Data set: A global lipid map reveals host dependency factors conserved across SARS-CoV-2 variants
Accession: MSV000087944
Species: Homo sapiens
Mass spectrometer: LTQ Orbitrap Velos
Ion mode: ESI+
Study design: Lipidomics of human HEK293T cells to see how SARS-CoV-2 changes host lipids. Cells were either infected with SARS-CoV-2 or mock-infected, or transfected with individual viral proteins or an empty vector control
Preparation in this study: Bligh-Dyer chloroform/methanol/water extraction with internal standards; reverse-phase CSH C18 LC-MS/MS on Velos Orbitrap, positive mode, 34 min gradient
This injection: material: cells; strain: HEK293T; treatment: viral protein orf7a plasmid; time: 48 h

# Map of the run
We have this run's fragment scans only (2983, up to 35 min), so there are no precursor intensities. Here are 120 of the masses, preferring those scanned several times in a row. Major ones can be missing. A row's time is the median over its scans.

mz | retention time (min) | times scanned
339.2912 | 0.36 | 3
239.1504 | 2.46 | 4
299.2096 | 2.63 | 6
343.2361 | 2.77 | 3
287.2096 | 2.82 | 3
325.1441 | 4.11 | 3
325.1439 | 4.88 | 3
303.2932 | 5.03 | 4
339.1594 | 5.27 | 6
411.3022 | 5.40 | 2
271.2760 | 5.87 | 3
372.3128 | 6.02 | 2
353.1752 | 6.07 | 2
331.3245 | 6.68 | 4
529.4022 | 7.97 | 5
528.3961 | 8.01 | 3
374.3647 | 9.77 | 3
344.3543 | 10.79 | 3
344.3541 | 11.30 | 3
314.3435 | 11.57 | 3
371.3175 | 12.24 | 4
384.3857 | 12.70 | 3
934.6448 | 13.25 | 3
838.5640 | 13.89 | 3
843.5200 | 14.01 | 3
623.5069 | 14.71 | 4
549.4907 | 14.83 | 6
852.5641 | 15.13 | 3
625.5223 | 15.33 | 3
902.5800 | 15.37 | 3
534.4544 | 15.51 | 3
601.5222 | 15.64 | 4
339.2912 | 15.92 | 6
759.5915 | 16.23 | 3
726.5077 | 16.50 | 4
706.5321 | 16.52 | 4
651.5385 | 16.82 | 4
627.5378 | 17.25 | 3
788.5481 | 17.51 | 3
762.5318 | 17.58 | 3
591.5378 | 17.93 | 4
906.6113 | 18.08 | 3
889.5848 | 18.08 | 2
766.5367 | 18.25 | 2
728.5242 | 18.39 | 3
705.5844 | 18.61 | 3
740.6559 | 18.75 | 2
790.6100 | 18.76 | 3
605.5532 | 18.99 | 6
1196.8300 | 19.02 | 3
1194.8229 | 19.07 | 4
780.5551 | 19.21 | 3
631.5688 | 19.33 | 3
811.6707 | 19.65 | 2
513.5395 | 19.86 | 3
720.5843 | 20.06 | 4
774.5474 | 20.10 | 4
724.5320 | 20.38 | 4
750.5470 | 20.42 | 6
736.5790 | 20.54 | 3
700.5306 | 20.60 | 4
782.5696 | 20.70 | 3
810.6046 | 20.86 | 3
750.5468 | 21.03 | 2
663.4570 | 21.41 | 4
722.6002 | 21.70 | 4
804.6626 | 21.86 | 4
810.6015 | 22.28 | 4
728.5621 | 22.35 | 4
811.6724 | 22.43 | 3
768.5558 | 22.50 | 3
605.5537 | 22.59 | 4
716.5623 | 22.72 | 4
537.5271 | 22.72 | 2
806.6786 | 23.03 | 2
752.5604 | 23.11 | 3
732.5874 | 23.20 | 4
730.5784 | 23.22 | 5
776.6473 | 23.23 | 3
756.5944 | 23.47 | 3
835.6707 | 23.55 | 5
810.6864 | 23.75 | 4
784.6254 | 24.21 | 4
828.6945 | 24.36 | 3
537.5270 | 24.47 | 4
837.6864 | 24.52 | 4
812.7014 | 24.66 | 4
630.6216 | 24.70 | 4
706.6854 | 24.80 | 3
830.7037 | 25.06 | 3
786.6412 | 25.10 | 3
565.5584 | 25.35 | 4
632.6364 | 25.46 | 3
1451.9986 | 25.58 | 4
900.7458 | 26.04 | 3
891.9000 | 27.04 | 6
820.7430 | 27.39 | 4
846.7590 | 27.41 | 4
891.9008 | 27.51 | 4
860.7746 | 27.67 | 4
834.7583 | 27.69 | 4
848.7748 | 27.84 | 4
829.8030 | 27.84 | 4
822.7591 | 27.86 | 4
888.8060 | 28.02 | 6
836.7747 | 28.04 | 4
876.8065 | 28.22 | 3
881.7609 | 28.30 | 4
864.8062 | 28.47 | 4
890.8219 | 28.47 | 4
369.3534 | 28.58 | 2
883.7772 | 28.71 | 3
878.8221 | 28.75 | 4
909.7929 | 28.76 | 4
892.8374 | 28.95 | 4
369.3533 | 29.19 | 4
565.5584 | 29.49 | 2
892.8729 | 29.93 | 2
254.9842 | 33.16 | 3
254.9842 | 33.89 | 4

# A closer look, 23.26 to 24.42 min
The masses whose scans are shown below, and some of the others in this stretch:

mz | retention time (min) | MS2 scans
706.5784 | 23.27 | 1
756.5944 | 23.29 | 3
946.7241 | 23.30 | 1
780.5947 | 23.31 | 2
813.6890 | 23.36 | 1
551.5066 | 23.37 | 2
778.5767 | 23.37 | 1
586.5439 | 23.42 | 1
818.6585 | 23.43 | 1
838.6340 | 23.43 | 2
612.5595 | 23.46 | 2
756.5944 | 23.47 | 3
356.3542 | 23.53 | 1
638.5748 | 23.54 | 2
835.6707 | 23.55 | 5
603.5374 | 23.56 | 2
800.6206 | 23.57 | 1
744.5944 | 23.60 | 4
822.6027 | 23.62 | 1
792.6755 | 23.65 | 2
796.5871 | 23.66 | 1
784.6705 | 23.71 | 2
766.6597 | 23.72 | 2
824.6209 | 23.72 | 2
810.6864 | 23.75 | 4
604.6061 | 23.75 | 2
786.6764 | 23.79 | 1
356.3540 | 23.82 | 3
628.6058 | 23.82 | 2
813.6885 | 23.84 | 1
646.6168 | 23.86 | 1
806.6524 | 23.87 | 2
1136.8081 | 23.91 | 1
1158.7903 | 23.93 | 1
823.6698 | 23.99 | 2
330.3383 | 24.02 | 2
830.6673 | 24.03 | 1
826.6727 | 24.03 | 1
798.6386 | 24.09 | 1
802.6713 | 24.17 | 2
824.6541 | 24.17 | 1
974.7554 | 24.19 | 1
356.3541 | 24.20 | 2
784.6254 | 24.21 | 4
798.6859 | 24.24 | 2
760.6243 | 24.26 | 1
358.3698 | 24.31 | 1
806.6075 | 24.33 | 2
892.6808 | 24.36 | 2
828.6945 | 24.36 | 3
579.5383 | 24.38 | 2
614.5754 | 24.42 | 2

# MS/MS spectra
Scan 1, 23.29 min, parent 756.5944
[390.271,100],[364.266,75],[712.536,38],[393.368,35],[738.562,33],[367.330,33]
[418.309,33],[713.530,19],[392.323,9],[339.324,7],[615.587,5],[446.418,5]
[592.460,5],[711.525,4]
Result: Ion formula probably C43H83NO7P+. Estimated probability 0.81. Likely class: Glycerophospholipids.
Peak assignments:
738.562 = C43H79O7P+•
615.587 = C38H80O3P+
418.309 = C26H42O4+•
364.266 = C25H34NO+

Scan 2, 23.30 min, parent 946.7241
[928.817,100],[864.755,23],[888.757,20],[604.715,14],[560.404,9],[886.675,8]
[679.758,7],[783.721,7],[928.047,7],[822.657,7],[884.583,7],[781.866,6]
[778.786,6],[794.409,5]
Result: Ion formula probably C52H100NO13+. A better scan would help confirm this. Much of the strong signal is not assigned to this ion.

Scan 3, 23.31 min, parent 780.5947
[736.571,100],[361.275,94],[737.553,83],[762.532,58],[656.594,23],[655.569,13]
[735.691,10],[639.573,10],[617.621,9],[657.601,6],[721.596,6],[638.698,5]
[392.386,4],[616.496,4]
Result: Ion formula probably C45H83NO7P+. Estimated probability 0.84.
Peak assignments:
737.553 = C43H78O7P+ loss of C2H5N
655.569 = C43H75O4+
639.573 = C43H75O3+
361.275 = C23H37O3+

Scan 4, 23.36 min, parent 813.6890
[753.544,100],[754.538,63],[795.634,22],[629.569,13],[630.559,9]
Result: The ion is C47H94N2O6P+. A better scan would help confirm this. Much of the strong signal is not assigned to this ion.

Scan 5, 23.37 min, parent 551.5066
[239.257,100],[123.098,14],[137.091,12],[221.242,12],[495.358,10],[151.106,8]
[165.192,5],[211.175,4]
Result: The ion is C35H67O4+. A better scan would help confirm this. Much of the strong signal is not assigned to this ion.

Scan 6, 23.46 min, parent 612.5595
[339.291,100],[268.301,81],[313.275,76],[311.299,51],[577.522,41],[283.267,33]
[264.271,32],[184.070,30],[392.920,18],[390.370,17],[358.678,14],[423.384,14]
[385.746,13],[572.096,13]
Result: The ion is C37H74NO5+. Estimated probability 0.98. Likely class: Glycerolipids. A better scan would help confirm this.
Peak assignments:
577.522 = C37H69O4+ loss of H2O + NH3
423.384 = C27H51O3+
339.291 = C21H39O3+
313.275 = C19H37O3+
268.301 = C18H38N+

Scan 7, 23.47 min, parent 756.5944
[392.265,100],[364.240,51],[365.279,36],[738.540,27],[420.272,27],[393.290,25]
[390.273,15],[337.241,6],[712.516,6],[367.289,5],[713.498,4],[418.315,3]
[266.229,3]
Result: A weak lead: PE 38:1, C43H84NO8P, [M+H-H2O]+. Estimated probability 0.51.
Peak assignments:
393.290 = C23H39NO4+•

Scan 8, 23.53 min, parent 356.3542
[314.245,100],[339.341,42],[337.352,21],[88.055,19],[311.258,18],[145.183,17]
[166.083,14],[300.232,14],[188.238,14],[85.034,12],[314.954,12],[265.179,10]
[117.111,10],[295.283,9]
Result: The ion is C22H46NO2+. Much of the strong signal is not assigned to this ion.

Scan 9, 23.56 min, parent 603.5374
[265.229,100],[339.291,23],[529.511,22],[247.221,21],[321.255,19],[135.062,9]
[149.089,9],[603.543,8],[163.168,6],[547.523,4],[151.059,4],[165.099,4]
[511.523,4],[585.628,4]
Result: Ion formula probably C39H71O4+. Much of the strong signal is not assigned to this ion.

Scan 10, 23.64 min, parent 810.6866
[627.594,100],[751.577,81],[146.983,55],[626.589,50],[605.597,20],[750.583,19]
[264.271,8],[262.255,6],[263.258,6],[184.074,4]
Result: Ion formula probably C48H92NO8+.

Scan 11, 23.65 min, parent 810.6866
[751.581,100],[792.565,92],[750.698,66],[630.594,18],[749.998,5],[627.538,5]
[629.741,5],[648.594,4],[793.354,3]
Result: Ion formula probably C48H92NO8+. Much of the strong signal is not assigned to this ion.

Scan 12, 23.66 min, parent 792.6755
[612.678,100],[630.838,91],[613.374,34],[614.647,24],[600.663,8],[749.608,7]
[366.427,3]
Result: The ion is C48H90NO7+. A better scan would help confirm this. Much of the strong signal is not assigned to this ion.

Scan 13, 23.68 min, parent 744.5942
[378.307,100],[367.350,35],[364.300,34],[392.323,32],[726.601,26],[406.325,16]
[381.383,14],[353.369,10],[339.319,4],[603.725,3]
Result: Ion formula probably C42H83NO7P+. A better scan would help confirm this. Estimated probability 0.71.
Peak assignments:
364.300 = C19H43NO3P+

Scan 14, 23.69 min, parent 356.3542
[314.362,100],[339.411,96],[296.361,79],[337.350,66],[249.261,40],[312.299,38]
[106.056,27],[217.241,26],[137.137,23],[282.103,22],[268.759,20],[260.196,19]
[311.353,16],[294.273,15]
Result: Ion formula probably C22H46NO2+. Much of the strong signal is not assigned to this ion.

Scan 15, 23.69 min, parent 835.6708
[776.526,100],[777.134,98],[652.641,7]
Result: The ion is C47H93N2NaO6P+. A better scan would help confirm this. Much of the strong signal is not assigned to this ion.

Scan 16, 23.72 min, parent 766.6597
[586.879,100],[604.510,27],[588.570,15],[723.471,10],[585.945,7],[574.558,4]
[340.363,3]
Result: The ion is C46H88NO7+. A better scan would help confirm this. Much of the strong signal is not assigned to this ion.

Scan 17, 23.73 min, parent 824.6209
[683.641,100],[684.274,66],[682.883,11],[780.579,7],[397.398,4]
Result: The ion is C47H87NO8P+. A better scan would help confirm this.

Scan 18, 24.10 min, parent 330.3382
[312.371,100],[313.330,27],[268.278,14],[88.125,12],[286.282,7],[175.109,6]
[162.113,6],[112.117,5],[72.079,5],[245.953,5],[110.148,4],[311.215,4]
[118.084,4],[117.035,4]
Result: Ion formula probably C20H44NO2+. Much of the strong signal is not assigned to this ion.

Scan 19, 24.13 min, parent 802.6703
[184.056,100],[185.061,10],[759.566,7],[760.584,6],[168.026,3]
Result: Ion formula probably C46H93NO7P+. A better scan would help confirm this.

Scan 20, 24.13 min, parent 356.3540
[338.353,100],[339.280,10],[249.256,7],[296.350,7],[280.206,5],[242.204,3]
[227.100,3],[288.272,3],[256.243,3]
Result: The ion is C22H46NO2+. Much of the strong signal is not assigned to this ion.

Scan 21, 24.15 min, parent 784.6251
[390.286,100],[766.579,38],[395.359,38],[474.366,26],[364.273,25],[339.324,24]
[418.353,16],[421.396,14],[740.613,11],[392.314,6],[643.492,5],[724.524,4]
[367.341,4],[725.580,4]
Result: Ion formula probably C45H87NO7P+.

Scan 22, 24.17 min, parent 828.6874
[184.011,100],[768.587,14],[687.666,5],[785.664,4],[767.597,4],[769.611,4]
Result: Ion formula probably C48H95NO7P+. A better scan would help confirm this. Much of the strong signal is not assigned to this ion.

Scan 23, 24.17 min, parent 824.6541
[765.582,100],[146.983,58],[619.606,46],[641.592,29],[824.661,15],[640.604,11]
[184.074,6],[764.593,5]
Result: Ion formula probably C46H92NNaO7P+. Estimated probability 0.64. Likely class: Glycerophospholipids.
Peak assignments:
824.661 = C46H92NNaO7P+ precursor
765.582 = C43H83NaO7P+ loss of C3H9N
641.592 = C43H77O3+
640.604 = C41H79NNaO2+
619.606 = C41H79O3+
146.983 = C2H5NaO4P+

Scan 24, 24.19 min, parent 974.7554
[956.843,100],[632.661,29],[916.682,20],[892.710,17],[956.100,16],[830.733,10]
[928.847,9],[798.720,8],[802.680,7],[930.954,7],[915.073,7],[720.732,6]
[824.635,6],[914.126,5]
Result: Ion formula probably C54H104NO13+. A better scan would help confirm this.

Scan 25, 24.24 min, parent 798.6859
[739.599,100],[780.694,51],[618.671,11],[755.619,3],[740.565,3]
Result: Ion formula probably C47H92NO8+. A better scan would help confirm this.

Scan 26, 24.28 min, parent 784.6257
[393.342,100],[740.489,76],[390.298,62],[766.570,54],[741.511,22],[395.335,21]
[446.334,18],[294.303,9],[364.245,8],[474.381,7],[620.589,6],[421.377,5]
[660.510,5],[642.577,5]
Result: Ion formula probably C45H87NO7P+.

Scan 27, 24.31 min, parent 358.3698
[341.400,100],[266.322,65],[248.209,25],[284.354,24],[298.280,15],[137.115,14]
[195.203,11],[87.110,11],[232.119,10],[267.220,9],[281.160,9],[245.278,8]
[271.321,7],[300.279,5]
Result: Ion formula probably C22H48NO2+. Much of the strong signal is not assigned to this ion.

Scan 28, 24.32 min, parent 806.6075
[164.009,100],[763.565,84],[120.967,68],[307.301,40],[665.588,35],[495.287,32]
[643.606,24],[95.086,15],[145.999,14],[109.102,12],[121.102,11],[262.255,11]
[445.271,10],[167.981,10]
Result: Ion formula probably C45H86NNaO7P+. Estimated probability 0.65. Likely class: Glycerophospholipids.
Peak assignments:
763.565 = C43H81NaO7P+ loss of C2H5N
665.588 = C43H78NaO3+
495.287 = C25H45NaO6P+
445.271 = C21H43NaO6P+
307.301 = C21H39O+
262.255 = C18H32N+
164.009 = C2H8NNaO4P+
145.999 = C2H6NNaO3P+
121.102 = C9H13+
109.102 = C8H13+
95.086 = C7H11+

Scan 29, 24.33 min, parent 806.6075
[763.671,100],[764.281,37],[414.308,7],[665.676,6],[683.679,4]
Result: The ion is C45H86NNaO7P+. Another ion of the same compound would help confirm this. Much of the strong signal is not assigned to this ion.

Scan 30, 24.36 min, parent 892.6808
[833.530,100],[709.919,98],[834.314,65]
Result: The ion is C50H96NNaO8P+. A better scan would help confirm this. Much of the strong signal is not assigned to this ion.

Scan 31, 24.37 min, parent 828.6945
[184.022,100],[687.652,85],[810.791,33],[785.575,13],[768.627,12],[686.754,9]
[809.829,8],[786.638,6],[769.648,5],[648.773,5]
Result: Probably HexCer 42:0;O4, C48H95NO10, as [M+H-H2O]+. A better scan would help confirm this. Estimated probability 0.70.
Peak assignments:
687.652 = C42H87O6+

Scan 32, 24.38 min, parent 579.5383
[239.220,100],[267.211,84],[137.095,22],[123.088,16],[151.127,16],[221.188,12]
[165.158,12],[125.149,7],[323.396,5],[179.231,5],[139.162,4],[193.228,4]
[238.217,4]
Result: The ion is C37H71O4+. A better scan would help confirm this.

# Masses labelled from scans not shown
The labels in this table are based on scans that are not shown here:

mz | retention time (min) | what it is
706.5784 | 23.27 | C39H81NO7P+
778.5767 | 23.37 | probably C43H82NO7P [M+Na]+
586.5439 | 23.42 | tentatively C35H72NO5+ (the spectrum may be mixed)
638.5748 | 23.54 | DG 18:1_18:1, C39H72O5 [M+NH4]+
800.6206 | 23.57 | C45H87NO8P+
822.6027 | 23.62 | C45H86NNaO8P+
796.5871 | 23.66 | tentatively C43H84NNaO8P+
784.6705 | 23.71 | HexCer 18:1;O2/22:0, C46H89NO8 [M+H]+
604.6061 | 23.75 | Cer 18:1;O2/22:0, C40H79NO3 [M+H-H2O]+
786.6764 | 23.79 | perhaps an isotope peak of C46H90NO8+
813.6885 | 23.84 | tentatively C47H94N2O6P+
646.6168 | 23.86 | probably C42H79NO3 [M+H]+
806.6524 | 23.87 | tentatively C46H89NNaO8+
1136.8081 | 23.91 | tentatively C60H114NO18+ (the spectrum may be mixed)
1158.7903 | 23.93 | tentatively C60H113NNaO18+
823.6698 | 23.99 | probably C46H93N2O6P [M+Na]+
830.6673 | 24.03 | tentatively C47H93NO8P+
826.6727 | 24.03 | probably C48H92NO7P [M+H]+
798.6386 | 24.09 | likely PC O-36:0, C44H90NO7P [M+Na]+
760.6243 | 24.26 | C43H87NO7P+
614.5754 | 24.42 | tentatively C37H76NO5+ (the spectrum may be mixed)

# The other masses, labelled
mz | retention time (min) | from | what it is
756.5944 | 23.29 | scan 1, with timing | probably [M+H]+ of the molecule that gives 778.5767 (C43H82NO7P)
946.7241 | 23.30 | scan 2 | tentatively C52H100NO13+ (the spectrum may be mixed)
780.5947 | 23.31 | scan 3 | tentatively C45H83NO7P+
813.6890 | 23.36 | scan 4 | probably C47H94N2O6P+ (the spectrum may be mixed)
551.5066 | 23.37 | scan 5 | probably C35H67O4+ (the spectrum may be mixed)
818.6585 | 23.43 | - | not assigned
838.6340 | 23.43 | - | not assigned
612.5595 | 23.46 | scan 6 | probably C37H74NO5+
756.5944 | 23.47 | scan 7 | tentatively PE 38:1, C43H84NO8P [M+H-H2O]+
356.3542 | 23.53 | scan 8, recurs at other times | probably C22H46NO2+ (the spectrum may be mixed) (perhaps background, or a peak's tail)
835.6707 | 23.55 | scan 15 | probably C47H93N2NaO6P+ (the spectrum may be mixed)
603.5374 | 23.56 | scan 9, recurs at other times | tentatively C39H71O4+ (the spectrum may be mixed) (perhaps background, or a peak's tail)
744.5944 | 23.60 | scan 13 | tentatively C42H83NO7P+
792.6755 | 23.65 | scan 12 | probably C48H90NO7+ (the spectrum may be mixed)
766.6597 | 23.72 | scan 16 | probably C46H88NO7+ (the spectrum may be mixed)
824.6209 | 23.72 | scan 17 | probably C47H87NO8P+
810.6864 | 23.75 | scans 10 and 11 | tentatively C48H92NO8+
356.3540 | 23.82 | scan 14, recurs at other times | tentatively C22H46NO2+ (the spectrum may be mixed) (perhaps background, or a peak's tail)
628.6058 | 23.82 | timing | probably [M+H-H2O]+ of the molecule that gives 646.6168 (C42H79NO3)
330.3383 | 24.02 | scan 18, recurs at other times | tentatively C20H44NO2+ (the spectrum may be mixed) (perhaps background, or a peak's tail)
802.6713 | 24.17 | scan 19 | tentatively C46H93NO7P+
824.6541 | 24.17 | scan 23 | tentatively C46H92NNaO7P+
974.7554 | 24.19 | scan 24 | tentatively C54H104NO13+
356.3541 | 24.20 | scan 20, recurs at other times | probably C22H46NO2+ (the spectrum may be mixed) (perhaps background, or a peak's tail)
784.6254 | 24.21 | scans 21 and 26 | tentatively C45H87NO7P+
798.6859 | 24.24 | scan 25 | tentatively C47H92NO8+
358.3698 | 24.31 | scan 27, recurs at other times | tentatively C22H48NO2+ (the spectrum may be mixed) (perhaps background, or a peak's tail)
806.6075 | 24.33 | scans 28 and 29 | tentatively C45H86NNaO7P+
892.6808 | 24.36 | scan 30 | probably C50H96NNaO8P+ (the spectrum may be mixed)
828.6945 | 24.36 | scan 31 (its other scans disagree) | likely HexCer 42:0;O4, C48H95NO10 [M+H-H2O]+
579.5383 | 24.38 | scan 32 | probably C37H71O4+

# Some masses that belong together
- At 23.37 min, 2 masses probably come from one molecule, C43H82NO7P: 778.5767 [M+Na]+ and 756.5944 [M+H]+.
- At 23.86 min, 2 masses probably come from one molecule, C42H79NO3: 646.6168 [M+H]+ and 628.6058 [M+H-H2O]+.